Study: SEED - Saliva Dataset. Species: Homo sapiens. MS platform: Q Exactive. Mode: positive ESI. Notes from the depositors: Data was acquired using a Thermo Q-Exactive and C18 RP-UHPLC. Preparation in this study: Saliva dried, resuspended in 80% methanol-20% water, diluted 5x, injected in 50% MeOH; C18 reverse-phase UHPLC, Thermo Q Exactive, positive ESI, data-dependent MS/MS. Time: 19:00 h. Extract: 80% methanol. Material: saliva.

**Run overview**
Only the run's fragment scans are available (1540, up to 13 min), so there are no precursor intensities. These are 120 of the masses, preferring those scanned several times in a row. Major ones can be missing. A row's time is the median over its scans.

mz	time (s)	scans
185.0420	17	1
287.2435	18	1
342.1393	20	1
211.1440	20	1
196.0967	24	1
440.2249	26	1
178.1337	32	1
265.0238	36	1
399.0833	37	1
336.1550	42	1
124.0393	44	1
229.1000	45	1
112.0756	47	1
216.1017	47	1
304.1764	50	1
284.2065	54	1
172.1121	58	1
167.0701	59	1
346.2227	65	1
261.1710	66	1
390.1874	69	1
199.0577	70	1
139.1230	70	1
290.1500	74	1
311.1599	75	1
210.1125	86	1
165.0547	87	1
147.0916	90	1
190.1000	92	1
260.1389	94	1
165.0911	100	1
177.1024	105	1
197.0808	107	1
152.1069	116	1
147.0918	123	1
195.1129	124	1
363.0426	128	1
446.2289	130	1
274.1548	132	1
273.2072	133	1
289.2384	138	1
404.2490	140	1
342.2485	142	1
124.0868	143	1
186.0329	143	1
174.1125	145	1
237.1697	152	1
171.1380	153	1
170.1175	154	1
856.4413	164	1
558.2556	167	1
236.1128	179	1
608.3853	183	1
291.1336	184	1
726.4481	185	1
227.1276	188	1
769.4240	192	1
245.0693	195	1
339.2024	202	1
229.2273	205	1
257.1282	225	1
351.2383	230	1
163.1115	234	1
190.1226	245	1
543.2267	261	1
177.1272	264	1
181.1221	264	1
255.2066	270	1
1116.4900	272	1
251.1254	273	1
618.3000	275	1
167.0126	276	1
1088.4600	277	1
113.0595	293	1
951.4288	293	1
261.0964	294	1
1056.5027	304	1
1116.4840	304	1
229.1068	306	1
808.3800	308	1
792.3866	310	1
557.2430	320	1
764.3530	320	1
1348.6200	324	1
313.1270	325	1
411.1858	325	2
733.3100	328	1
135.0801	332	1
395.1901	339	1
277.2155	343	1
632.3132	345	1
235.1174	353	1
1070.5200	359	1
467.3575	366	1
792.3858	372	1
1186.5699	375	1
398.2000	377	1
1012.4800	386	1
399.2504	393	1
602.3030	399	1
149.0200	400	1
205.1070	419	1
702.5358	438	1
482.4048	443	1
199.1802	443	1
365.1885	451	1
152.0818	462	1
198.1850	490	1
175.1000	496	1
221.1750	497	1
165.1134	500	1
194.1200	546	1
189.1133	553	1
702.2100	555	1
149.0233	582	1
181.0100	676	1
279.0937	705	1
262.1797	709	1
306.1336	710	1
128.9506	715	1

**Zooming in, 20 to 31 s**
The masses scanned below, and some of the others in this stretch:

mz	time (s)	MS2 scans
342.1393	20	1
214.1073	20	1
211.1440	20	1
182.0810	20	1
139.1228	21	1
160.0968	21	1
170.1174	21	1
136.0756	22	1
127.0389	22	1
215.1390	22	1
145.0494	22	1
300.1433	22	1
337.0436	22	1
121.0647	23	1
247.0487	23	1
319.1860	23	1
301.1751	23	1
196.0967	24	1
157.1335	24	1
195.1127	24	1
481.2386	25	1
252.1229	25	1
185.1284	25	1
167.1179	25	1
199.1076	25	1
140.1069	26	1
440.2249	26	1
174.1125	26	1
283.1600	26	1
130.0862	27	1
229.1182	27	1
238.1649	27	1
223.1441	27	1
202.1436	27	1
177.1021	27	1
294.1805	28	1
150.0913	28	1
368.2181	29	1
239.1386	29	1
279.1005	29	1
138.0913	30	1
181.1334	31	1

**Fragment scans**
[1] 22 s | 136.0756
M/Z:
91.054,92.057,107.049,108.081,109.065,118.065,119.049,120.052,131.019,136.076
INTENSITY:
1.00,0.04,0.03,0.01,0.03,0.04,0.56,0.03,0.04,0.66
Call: Composition C8H10NO+; not identified further. May be an in-source fragment. Confidence 1.00.
Assigned peaks: 136.076 C8H10NO+ precursor; 119.049 C8H7O+ (NH3 lost); 118.065 C8H8N+ (H2O lost); 91.054 C7H7+ (CH3NO lost)

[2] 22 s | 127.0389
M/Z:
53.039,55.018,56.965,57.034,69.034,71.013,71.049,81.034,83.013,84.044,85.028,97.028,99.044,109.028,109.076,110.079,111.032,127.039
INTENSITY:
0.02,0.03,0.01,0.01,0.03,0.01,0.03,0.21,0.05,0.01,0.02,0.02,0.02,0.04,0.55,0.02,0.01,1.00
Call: Composition C6H7O3+; not identified further.

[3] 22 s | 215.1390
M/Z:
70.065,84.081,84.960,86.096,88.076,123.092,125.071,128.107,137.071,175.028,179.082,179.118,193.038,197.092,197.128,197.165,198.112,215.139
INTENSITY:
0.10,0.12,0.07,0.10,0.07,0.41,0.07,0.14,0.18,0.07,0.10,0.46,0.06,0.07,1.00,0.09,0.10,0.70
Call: Ion C10H19N2O3+, likely [M+H]+ of C10H18N2O3; structure open. Confidence 0.72.
Chance of each structure for C10H18N2O3 [M+H]+: Dethiobiotin, CC1NC(=O)NC1CCCCCC(=O)O (0.17); something else (0.83)
Assigned peaks: 215.139 C10H19N2O3+ precursor; 198.112 C10H16NO3+ (NH3 lost); 197.128 C10H17N2O2+ (H2O lost); 179.118 C10H15N2O+ (2 H2O lost); 137.071 C7H9N2O+; 128.107 C7H14NO+ (C3H5NO2 lost); 125.071 C6H9N2O+ (C4H10O2 lost); 123.092 C7H11N2+ (C3H8O3 lost); 88.076 C4H10NO+; 86.096 C5H12N+; 84.081 C5H10N+; 70.065 C4H8N+

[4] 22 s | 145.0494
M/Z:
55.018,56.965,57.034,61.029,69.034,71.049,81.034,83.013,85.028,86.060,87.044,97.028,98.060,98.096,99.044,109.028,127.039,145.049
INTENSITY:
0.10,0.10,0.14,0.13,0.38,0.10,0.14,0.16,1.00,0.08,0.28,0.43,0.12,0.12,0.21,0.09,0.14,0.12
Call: Composition C6H9O4+; not identified further. Confidence 1.00.
Assigned peaks: 145.049 C6H9O4+ precursor; 127.039 C6H7O3+ (H2O lost); 109.028 C6H5O2+ (2 H2O lost); 99.044 C5H7O2+ (CH2O2 lost); 97.028 C5H5O2+ (CH4O2 lost); 87.044 C4H7O2+ (C2H2O2 lost); 85.028 C4H5O2+ (C2H4O2 lost); 83.013 C4H3O2+ (C2H6O2 lost); 81.034 C5H5O+ (CH2O2 + H2O lost); 71.049 C4H7O+ (C2H2O3 lost); 69.034 C4H5O+ (C2H4O3 lost); 61.029 C2H5O2+ (C4H4O2 lost); 57.034 C3H5O+ (C3H4O3 lost); 55.018 C3H3O+ (C3H6O3 lost)

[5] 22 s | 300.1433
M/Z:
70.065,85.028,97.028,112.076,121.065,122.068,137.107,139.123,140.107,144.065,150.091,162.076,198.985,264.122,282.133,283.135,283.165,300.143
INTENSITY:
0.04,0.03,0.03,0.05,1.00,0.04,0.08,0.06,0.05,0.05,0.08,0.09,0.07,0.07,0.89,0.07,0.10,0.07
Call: Ion C14H22NO6+, likely [M+H]+ of C14H21NO6; structure open. Confidence 0.96.
Chance of each structure for C14H21NO6 [M+H]+: Oc1ccc(CCNCC2(O)OCC(O)C(O)C2O)cc1 (in silico) (0.06); OCC1OC(O)(CNCCc2ccc(O)cc2)C(O)C1O (in silico) (0.05); something else (0.89)
Assigned peaks: 300.143 C14H22NO6+ precursor; 282.133 C14H20NO5+ (H2O lost); 264.122 C14H18NO4+ (2 H2O lost); 162.076 C6H12NO4+; 150.091 C9H12NO+; 144.065 C6H10NO3+; 140.107 C8H14NO+; 121.065 C8H9O+; 112.076 C6H10NO+

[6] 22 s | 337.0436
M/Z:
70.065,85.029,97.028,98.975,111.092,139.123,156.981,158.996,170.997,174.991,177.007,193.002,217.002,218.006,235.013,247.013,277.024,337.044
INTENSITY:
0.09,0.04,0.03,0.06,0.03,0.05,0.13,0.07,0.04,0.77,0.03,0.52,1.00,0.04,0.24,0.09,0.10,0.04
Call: Likely metal adduct ion. Confidence 0.84.

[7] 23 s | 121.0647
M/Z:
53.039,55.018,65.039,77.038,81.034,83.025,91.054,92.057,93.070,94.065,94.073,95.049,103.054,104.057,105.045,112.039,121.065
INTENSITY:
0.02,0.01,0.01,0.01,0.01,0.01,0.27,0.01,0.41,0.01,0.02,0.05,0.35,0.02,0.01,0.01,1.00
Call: Composition C8H9O+; not identified further. Confidence 1.00.
Assigned peaks: 121.065 C8H9O+ precursor; 103.054 C8H7+ (H2O lost); 95.049 C6H7O+ (C2H2 lost); 93.070 C7H9+ (CO lost); 91.054 C7H7+ (CH2O lost); 53.039 C4H5+ (C4H4O lost)

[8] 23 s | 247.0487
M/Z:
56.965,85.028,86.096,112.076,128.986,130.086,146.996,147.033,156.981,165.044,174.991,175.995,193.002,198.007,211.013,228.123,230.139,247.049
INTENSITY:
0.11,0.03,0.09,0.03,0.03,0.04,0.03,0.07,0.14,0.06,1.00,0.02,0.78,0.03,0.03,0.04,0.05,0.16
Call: Likely metal adduct ion. Confidence 0.75.

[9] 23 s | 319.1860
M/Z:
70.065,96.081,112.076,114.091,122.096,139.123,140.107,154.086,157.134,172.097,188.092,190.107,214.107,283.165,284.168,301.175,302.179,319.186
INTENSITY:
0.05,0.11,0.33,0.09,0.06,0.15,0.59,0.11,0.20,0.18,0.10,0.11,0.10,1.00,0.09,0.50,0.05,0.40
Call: Ion C14H27N2O6+, likely [M+H]+ of C14H26N2O6; structure open. Confidence 0.74.
Assigned peaks: 319.186 C14H27N2O6+ precursor; 301.175 C14H25N2O5+ (H2O lost); 283.165 C14H23N2O4+ (2 H2O lost); 214.107 C10H16NO4+; 190.107 C8H16NO4+; 188.092 C8H14NO4+; 172.097 C8H14NO3+; 157.134 C8H17N2O+; 154.086 C8H12NO2+; 140.107 C8H14NO+; 139.123 C8H15N2+; 122.096 C8H12N+; 114.091 C6H12NO+; 112.076 C6H10NO+; 96.081 C6H10N+; 70.065 C4H8N+

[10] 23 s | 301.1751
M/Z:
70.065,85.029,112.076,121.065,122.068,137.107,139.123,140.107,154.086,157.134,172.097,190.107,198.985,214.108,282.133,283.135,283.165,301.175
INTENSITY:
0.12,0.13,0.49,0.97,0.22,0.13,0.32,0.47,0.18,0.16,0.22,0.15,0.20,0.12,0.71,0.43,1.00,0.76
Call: Comes out with scan 9, and together they fit one molecule, C14H26N2O6, as [M+H]+ there and [M+H-H2O]+ here. So this ion is probably C14H25N2O5+.
Assigned peaks: 301.175 C14H25N2O5+ precursor; 283.165 C14H23N2O4+ (H2O lost); 214.108 C10H16NO4+ (C4H9NO lost); 190.107 C8H16NO4+; 172.097 C8H14NO3+; 157.134 C8H17N2O+; 154.086 C8H12NO2+; 140.107 C8H14NO+; 139.123 C8H15N2+; 137.107 C8H13N2+; 121.065 C8H9O+; 112.076 C6H10NO+; 85.029 C4H5O2+; 70.065 C4H8N+

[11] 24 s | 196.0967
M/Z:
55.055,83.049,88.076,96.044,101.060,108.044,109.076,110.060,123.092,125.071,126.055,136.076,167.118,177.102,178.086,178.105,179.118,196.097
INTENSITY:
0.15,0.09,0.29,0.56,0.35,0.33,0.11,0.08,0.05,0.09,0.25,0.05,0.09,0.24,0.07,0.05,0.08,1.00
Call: Ion C10H14NO3+, likely [M+H]+ of C10H13NO3; structure open. Confidence 0.84.
Chance of each structure for C10H13NO3 [M+H]+: CC(CN=Cc1ccco1)CC(=O)O (in silico) (0.05); Formoxazine, CC(C)C1Cn2ccc(O)c2C(=O)O1 (0.04); CC(CCN=Cc1ccco1)C(=O)O (in silico) (0.04); something else (0.87)
Assigned peaks: 196.097 C10H14NO3+ precursor; 178.086 C10H12NO2+ (H2O lost); 136.076 C8H10NO+ (C2H4O2 lost); 126.055 C6H8NO2+ (C4H6O lost); 110.060 C6H8NO+ (C4H6O2 lost); 108.044 C6H6NO+ (C4H8O2 lost); 101.060 C5H9O2+ (C5H5NO lost); 96.044 C5H6NO+; 88.076 C4H10NO+; 83.049 C5H7O+; 55.055 C4H7+

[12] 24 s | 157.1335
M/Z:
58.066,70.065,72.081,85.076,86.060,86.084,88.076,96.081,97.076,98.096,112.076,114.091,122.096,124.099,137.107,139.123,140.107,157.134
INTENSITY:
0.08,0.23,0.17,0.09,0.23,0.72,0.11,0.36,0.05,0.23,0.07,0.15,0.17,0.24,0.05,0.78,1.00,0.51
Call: Composition C8H17N2O+; not identified further. Confidence 0.99.
Assigned peaks: 157.134 C8H17N2O+ precursor; 140.107 C8H14NO+ (NH3 lost); 139.123 C8H15N2+ (H2O lost); 122.096 C8H12N+ (H2O + NH3 lost); 114.091 C6H12NO+ (C2H5N lost); 112.076 C6H10NO+ (C2H7N lost); 98.096 C6H12N+ (C2H5NO lost); 97.076 C5H9N2+ (C3H8O lost); 96.081 C6H10N+ (C2H7NO lost); 88.076 C4H10NO+ (C4H7N lost); 86.060 C4H8NO+ (C4H9N lost); 85.076 C4H9N2+ (C4H8O lost); 72.081 C4H10N+ (C4H7NO lost); 70.065 C4H8N+ (C4H9NO lost); 58.066 C3H8N+ (C5H9NO lost)

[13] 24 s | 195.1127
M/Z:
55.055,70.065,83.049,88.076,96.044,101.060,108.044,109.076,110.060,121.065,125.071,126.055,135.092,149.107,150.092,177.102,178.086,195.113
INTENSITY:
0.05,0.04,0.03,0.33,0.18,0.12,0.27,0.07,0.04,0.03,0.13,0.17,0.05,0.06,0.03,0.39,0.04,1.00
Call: Ion C10H15N2O2+, likely [M+H]+ of C10H14N2O2; structure open. Confidence 0.84.
Assigned peaks: 195.113 C10H15N2O2+ precursor; 178.086 C10H12NO2+ (NH3 lost); 177.102 C10H13N2O+ (H2O lost); 150.092 C9H12NO+ (CH3NO lost); 149.107 C9H13N2+ (CH2O2 lost); 135.092 C8H11N2+ (C2H4O2 lost); 126.055 C6H8NO2+ (C4H7N lost); 125.071 C6H9N2O+ (C4H6O lost); 121.065 C8H9O+ (C2H6N2O lost); 110.060 C6H8NO+ (C4H7NO lost); 109.076 C6H9N2+ (C4H6O2 lost); 108.044 C6H6NO+ (C4H9NO lost); 101.060 C5H9O2+ (C5H6N2 lost); 96.044 C5H6NO+ (C5H9NO lost); 88.076 C4H10NO+; 83.049 C5H7O+; 70.065 C4H8N+; 55.055 C4H7+

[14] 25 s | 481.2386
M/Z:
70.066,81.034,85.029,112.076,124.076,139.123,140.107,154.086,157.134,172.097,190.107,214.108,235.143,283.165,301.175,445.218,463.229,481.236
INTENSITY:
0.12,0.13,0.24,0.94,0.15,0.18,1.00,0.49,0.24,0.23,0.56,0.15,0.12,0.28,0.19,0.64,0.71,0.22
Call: Mass differences fit H2O to 463.229, 2 H2O to 445.218, C6H12O6 to 301.175, C12H20O10 to 157.134. Formula candidates: C20H37N2O11+, score 0.90. Top candidate: [M+H]+ of C20H36N2O11. Assuming C20H37N2O11+: assigned product ions: 463.229 C20H35N2O10+, 445.218 C20H33N2O9+, 301.175 C14H25N2O5+, 283.165 C14H23N2O4+, 235.143 C13H19N2O2+, 214.108 C10H16NO4+, 190.107 C8H16NO4+, 172.097 C8H14NO3+, 157.134 C8H17N2O+, 154.086 C8H12NO2+, 140.107 C8H14NO+, 139.123 C8H15N2+, 124.076 C7H10NO+, 112.076 C6H10NO+, 85.029 C4H5O2+, 81.034 C5H5O+, 70.066 C4H8N+. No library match.

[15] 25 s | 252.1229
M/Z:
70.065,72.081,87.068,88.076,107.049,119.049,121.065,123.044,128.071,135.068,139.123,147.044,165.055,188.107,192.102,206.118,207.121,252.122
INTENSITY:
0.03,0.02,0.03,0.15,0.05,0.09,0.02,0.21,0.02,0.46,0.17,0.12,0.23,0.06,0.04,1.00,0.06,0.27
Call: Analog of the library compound (CC(CO)NC(Cc1ccc(O)cc1)C(=O)O); mass difference +12.0000, +C. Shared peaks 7, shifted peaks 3. Ion C13H18NO4+, neutral C13H17NO4. The link is tentative.
Assigned peaks: 252.122 C13H18NO4+ precursor; 206.118 C12H16NO2+ (CH2O2 lost); 188.107 C12H14NO+ (CH2O2 + H2O lost); 165.055 C9H9O3+ (C4H9NO lost); 147.044 C9H7O2+; 135.068 C8H9NO+•; 123.044 C7H7O2+; 121.065 C8H9O+; 119.049 C8H7O+; 88.076 C4H10NO+

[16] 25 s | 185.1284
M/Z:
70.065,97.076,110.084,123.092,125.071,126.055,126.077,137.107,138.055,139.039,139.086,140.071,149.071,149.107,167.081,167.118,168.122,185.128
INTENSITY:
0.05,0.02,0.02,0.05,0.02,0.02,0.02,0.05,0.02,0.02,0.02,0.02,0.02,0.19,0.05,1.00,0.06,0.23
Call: Composition C9H17N2O2+; not identified further. Confidence 0.97.
Assigned peaks: 185.128 C9H17N2O2+ precursor; 167.118 C9H15N2O+ (H2O lost); 149.107 C9H13N2+ (2 H2O lost); 137.107 C8H13N2+ (CH4O2 lost); 123.092 C7H11N2+ (C2H6O2 lost); 70.065 C4H8N+

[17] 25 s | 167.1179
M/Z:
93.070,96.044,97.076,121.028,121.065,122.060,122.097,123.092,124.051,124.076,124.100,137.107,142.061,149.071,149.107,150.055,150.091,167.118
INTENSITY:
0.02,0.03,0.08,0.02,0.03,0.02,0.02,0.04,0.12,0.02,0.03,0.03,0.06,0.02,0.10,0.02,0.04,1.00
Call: Ion C9H15N2O+, likely [M+H]+ of C9H14N2O; structure open. Confidence 0.82.
Assigned peaks: 167.118 C9H15N2O+ precursor; 150.091 C9H12NO+ (NH3 lost); 149.107 C9H13N2+ (H2O lost); 137.107 C8H13N2+ (CH2O lost); 124.076 C7H10NO+ (C2H5N lost); 123.092 C7H11N2+ (C2H4O lost); 122.097 C8H12N+ (CH3NO lost); 122.060 C7H8NO+ (C2H7N lost); 121.065 C8H9O+ (CH6N2 lost); 97.076 C5H9N2+ (C4H6O lost); 96.044 C5H6NO+ (C4H9N lost); 93.070 C7H9+ (C2H6N2O lost)

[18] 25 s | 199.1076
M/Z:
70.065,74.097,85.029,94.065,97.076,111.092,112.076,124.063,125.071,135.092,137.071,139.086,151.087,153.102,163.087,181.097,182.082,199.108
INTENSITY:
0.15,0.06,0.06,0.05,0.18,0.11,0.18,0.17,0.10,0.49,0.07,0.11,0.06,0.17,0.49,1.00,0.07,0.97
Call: Composition C9H15N2O3+; not identified further. Confidence 0.99.
Assigned peaks: 199.108 C9H15N2O3+ precursor; 182.082 C9H12NO3+ (NH3 lost); 181.097 C9H13N2O2+ (H2O lost); 163.087 C9H11N2O+ (2 H2O lost); 153.102 C8H13N2O+ (CH2O2 lost); 151.087 C8H11N2O+ (CH4O2 lost); 139.086 C7H11N2O+ (C2H4O2 lost); 137.071 C7H9N2O+ (C2H6O2 lost); 135.092 C8H11N2+ (CH2O2 + H2O lost); 125.071 C6H9N2O+ (C3H6O2 lost); 124.063 C6H8N2O+•; 112.076 C6H10NO+ (C3H5NO2 lost); 111.092 C6H11N2+ (C3H4O3 lost); 97.076 C5H9N2+; 94.065 C6H8N+; 85.029 C4H5O2+; 74.097 C4H12N+; 70.065 C4H8N+

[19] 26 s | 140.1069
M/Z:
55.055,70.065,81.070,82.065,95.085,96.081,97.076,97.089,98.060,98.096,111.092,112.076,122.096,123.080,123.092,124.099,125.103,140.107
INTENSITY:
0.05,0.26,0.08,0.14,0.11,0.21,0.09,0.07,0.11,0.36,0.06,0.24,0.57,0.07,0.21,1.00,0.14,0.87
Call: Ion C8H14NO+, likely [M+H]+ of C8H13NO; structure open. Confidence 0.93.
Assigned peaks: 140.107 C8H14NO+ precursor; 123.080 C8H11O+ (NH3 lost); 122.096 C8H12N+ (H2O lost); 112.076 C6H10NO+ (C2H4 lost); 98.096 C6H12N+ (C2H2O lost); 98.060 C5H8NO+ (C3H6 lost); 96.081 C6H10N+ (C2H4O lost); 95.085 C7H11+ (CH3NO lost); 82.065 C5H8N+ (C3H6O lost); 81.070 C6H9+ (C2H5NO lost); 70.065 C4H8N+ (C4H6O lost); 55.055 C4H7+ (C4H7NO lost)

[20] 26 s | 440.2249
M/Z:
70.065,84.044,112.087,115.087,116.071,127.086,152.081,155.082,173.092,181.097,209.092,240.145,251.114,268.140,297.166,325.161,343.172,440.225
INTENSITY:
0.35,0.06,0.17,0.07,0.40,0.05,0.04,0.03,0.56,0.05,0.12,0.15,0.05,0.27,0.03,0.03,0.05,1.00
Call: Ion C18H30N7O6+, likely [M+H]+ of C18H29N7O6; structure open. Confidence 1.00. Likely class: Polypeptides.
Chance of each structure for C18H29N7O6 [M+H]+: N=C(N)NCCCC(NC(=O)C1CCC(=O)N1)C(=O)NCC(=O)N1CCCC1C(=O)O (in silico) (0.21); something else (0.79)
Assigned peaks: 440.225 C18H30N7O6+ precursor; 343.172 C13H23N6O5+ (C5H7NO lost); 325.161 C13H21N6O4+; 297.166 C12H21N6O3+; 268.140 C11H18N5O3+; 251.114 C11H15N4O3+; 209.092 C10H13N2O3+; 181.097 C9H13N2O2+; 173.092 C7H13N2O3+; 155.082 C7H11N2O2+; 152.081 C7H10N3O+; 127.086 C6H11N2O+; 116.071 C5H10NO2+; 115.087 C5H11N2O+; 112.087 C5H10N3+; 84.044 C4H6NO+; 70.065 C4H8N+

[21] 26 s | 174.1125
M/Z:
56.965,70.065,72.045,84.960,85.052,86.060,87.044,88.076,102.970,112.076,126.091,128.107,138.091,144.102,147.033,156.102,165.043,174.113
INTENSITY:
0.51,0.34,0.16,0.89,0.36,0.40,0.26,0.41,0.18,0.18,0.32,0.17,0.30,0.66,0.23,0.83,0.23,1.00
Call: Ion C8H16NO3+, likely [M+H]+ of C8H15NO3; structure open. Confidence 0.84.
Assigned peaks: 174.113 C8H16NO3+ precursor; 156.102 C8H14NO2+ (H2O lost); 144.102 C7H14NO2+ (CH2O lost); 138.091 C8H12NO+ (2 H2O lost); 128.107 C7H14NO+ (CH2O2 lost); 126.091 C7H12NO+ (CH4O2 lost); 112.076 C6H10NO+ (C2H6O2 lost); 88.076 C4H10NO+ (C4H6O2 lost); 87.044 C4H7O2+ (C4H9NO lost); 86.060 C4H8NO+ (C4H8O2 lost); 72.045 C3H6NO+; 70.065 C4H8N+

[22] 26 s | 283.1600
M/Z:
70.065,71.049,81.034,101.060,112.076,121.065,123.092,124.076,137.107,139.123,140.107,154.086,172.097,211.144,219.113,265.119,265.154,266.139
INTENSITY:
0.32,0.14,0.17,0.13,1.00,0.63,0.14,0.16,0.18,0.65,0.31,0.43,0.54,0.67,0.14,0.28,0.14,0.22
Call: Low-mass fragments fit 140.107 C8H14NO+, 139.123 C8H15N2+, 137.107 C8H13N2+, 124.076 C7H10NO+, 123.092 C7H11N2+, 112.076 C6H10NO+, 81.034 C5H5O+, 71.049 C4H7O+, 70.065 C4H8N+. Often a marker: 70.065 (proline immonium); isomers are possible. Formula: undetermined. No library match.

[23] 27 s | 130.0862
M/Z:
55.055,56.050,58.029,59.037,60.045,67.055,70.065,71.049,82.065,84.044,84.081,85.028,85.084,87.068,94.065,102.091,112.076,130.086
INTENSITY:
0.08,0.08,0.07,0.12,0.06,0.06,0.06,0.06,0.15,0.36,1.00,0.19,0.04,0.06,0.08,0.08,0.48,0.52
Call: Ion C6H12NO2+, likely [M+H]+ of C6H11NO2; structure open. Confidence 0.91.
Chance of each structure for C6H11NO2 [M+H]+: 4-(ethylamino)but-2-enoic acid, CCNCC=CC(=O)O (0.07); 1-Ethyl-5-hydroxypyrrolidin-2-one, CCN1C(=O)CCC1O (0.03); something else (0.90)
Assigned peaks: 130.086 C6H12NO2+ precursor; 112.076 C6H10NO+ (H2O lost); 102.091 C5H12NO+ (CO lost); 94.065 C6H8N+ (2 H2O lost); 85.028 C4H5O2+ (C2H7N lost); 84.081 C5H10N+ (CH2O2 lost); 84.044 C4H6NO+ (C2H6O lost); 82.065 C5H8N+ (CH4O2 lost); 71.049 C4H7O+ (C2H5NO lost); 70.065 C4H8N+ (C2H4O2 lost); 67.055 C5H7+ (CH5NO2 lost); 60.045 C2H6NO+ (C4H6O lost); 58.029 C2H4NO+ (C4H8O lost); 56.050 C3H6N+ (C3H6O2 lost); 55.055 C4H7+ (C2H5NO2 lost)

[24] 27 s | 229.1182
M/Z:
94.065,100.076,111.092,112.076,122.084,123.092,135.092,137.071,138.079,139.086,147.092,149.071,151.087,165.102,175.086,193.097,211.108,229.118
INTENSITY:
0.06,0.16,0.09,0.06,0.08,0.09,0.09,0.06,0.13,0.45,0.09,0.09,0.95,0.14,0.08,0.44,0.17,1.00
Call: Ion C10H17N2O4+, likely [M+H]+ of C10H16N2O4; structure open. Confidence 0.98. Likely class: Diazines.
Assigned peaks: 229.118 C10H17N2O4+ precursor; 211.108 C10H15N2O3+ (H2O lost); 193.097 C10H13N2O2+ (2 H2O lost); 175.086 C10H11N2O+ (3 H2O lost); 165.102 C9H13N2O+ (CH2O2 + H2O lost); 151.087 C8H11N2O+ (C2H6O3 lost); 149.071 C8H9N2O+; 147.092 C9H11N2+; 139.086 C7H11N2O+ (C3H6O3 lost); 138.079 C7H10N2O+•; 137.071 C7H9N2O+ (C3H8O3 lost); 135.092 C8H11N2+ (C2H6O4 lost); 123.092 C7H11N2+; 112.076 C6H10NO+; 111.092 C6H11N2+; 100.076 C5H10NO+; 94.065 C6H8N+

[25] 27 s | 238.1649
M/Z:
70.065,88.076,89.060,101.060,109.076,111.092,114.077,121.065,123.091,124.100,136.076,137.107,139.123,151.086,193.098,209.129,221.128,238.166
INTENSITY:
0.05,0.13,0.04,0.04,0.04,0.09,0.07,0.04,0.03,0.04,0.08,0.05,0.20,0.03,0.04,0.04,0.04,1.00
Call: Ion formula probably C10H24NO5+. The call may need more than this one scan.

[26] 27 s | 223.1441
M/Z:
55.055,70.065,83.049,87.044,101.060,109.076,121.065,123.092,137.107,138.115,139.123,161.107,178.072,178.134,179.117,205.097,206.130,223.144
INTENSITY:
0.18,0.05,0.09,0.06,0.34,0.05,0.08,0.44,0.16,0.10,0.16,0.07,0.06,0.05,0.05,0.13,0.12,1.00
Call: Ion formula probably C12H19N2O2+. Confidence 0.83.
Assigned peaks: 223.144 C12H19N2O2+ precursor; 179.117 C10H15N2O+ (C2H4O lost); 161.107 C10H13N2+ (C2H6O2 lost); 139.123 C8H15N2+ (C4H4O2 lost); 137.107 C8H13N2+ (C4H6O2 lost); 123.092 C7H11N2+; 121.065 C8H9O+; 109.076 C6H9N2+; 101.060 C5H9O2+; 87.044 C4H7O2+; 83.049 C5H7O+; 70.065 C4H8N+; 55.055 C4H7+

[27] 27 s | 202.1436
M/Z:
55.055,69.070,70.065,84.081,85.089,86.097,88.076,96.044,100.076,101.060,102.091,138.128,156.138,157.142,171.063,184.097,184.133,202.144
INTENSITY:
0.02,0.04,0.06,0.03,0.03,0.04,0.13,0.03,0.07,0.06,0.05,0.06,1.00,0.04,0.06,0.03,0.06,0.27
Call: Ion C10H20NO3+, likely [M+H]+ of C10H19NO3; structure open. Confidence 0.96. Likely class: Carboxylic acids and derivatives.
Chance of each structure for C10H19NO3 [M+H]+: CC(=O)C(C)NC(CC(C)C)C(=O)O (in silico) (0.08); CCC(C)C(NC(C)C(C)=O)C(=O)O (in silico) (0.07); something else (0.85)
Assigned peaks: 202.144 C10H20NO3+ precursor; 184.133 C10H18NO2+ (H2O lost); 156.138 C9H18NO+ (CH2O2 lost); 138.128 C9H16N+ (CH2O2 + H2O lost); 102.091 C5H12NO+; 101.060 C5H9O2+; 100.076 C5H10NO+; 88.076 C4H10NO+; 86.097 C5H12N+; 70.065 C4H8N+; 69.070 C5H9+

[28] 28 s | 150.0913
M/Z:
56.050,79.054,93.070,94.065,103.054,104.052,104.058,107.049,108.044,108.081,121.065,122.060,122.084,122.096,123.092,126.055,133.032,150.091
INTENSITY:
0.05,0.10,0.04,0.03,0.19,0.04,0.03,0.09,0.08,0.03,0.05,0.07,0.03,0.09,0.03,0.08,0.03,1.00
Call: Comes out with scan 17, and together they fit one molecule, C9H14N2O, as [M+H]+ there and [M+H-NH3]+ here. That would make the ion C9H12NO+.
Assigned peaks: 150.091 C9H12NO+ precursor; 122.096 C8H12N+ (CO lost); 122.060 C7H8NO+ (C2H4 lost); 121.065 C8H9O+ (CH3N lost); 108.081 C7H10N+ (C2H2O lost); 108.044 C6H6NO+ (C3H6 lost); 107.049 C7H7O+ (C2H5N lost); 103.054 C8H7+ (CH5NO lost); 94.065 C6H8N+ (C3H4O lost); 93.070 C7H9+ (C2H3NO lost); 79.054 C6H7+ (C3H5NO lost); 56.050 C3H6N+ (C6H6O lost)

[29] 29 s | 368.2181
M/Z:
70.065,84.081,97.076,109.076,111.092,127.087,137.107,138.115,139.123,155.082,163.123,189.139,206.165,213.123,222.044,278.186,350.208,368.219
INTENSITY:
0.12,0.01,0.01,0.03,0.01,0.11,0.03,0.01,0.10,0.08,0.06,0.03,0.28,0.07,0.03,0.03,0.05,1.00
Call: Ion formula probably C18H30N3O5+. Confidence 0.61.
Assigned peaks: 368.219 C18H30N3O5+ precursor; 350.208 C18H28N3O4+ (H2O lost); 278.186 C15H24N3O2+ (C3H6O3 lost); 213.123 C10H17N2O3+; 206.165 C12H20N3+; 189.139 C12H17N2+; 163.123 C10H15N2+; 155.082 C7H11N2O2+; 139.123 C8H15N2+; 137.107 C8H13N2+; 127.087 C6H11N2O+; 111.092 C6H11N2+; 109.076 C6H9N2+; 97.076 C5H9N2+; 84.081 C5H10N+; 70.065 C4H8N+

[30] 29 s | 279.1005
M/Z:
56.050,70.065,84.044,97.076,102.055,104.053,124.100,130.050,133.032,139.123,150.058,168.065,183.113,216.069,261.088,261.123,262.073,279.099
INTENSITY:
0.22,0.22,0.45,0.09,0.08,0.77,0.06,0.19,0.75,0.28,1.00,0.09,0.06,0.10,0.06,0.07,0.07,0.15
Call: Level 2: gamma-Glutamylmethionine | C10H18N2O5S | [M+H]+ | CSCCC(N=C(O)CCC(N)C(=O)O)C(=O)O. Belongs to Carboxylic acids and derivatives.
Assigned peaks: 279.099 C10H19N2O5S+ precursor; 262.073 C10H16NO5S+ (NH3 lost); 216.069 C9H14NO3S+ (CH5NO2 lost); 168.065 C8H10NO3+; 150.058 C5H12NO2S+; 133.032 C5H9O2S+ from *C(CCSC)C(=O)O; 130.050 C5H8NO3+; 104.053 C4H10NS+; 102.055 C4H8NO2+ from *CCC(N)C(=O)O; 84.044 C4H6NO+; 56.050 C3H6N+

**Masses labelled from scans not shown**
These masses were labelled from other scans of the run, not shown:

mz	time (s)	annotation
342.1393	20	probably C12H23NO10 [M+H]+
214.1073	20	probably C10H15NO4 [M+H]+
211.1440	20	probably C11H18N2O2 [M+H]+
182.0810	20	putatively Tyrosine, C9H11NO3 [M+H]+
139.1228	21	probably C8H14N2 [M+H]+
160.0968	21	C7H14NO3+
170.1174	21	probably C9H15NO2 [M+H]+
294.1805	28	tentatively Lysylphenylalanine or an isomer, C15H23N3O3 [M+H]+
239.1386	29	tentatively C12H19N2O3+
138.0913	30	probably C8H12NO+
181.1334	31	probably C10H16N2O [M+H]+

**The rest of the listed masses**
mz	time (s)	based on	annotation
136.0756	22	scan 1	C8H10NO+
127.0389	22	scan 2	probably C6H7O3+
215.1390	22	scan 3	probably C10H18N2O3 [M+H]+
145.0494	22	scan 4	C6H9O4+
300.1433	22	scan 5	probably C14H21NO6 [M+H]+
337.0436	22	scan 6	probably a metal adduct ion
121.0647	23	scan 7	C8H9O+
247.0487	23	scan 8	probably a metal adduct ion
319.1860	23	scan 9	probably C14H26N2O6 [M+H]+
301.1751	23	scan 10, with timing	probably [M+H-H2O]+ of the molecule that gives 319.1860 (C14H26N2O6)
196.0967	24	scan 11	probably C10H13NO3 [M+H]+
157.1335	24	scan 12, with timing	probably [M+NH4]+ of the molecule that gives 140.1069 (C8H13NO)
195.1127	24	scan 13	probably C10H14N2O2 [M+H]+
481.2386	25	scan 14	no label
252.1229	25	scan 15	C13H18NO4+
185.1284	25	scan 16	C9H17N2O2+
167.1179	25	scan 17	probably C9H14N2O [M+H]+
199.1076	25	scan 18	C9H15N2O3+
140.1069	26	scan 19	probably C8H13NO [M+H]+
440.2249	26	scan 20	probably C18H29N7O6 [M+H]+
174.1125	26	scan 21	probably C8H15NO3 [M+H]+
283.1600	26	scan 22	no label
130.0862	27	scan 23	probably C6H11NO2 [M+H]+
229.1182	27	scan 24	probably C10H16N2O4 [M+H]+
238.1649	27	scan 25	tentatively C10H24NO5+
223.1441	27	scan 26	tentatively C12H19N2O2+
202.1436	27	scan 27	probably C10H19NO3 [M+H]+
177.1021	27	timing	probably [M+H-H2O]+ of the molecule that gives 195.1127 (C10H14N2O2)
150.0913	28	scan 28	C9H12NO+
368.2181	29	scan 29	tentatively C18H30N3O5+
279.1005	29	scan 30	putatively gamma-Glutamylmethionine, C10H18N2O5S [M+H]+

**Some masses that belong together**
- At 23 s, 2 masses probably come from one molecule, C14H26N2O6: 319.1860 [M+H]+ and 301.1751 [M+H-H2O]+.
- At 24 s, 2 masses probably come from one molecule, C10H14N2O2: 195.1127 [M+H]+ and 177.1021 [M+H-H2O]+.
- At 26 s, 2 masses probably come from one molecule, C8H13NO: 140.1069 [M+H]+ and 157.1335 [M+NH4]+.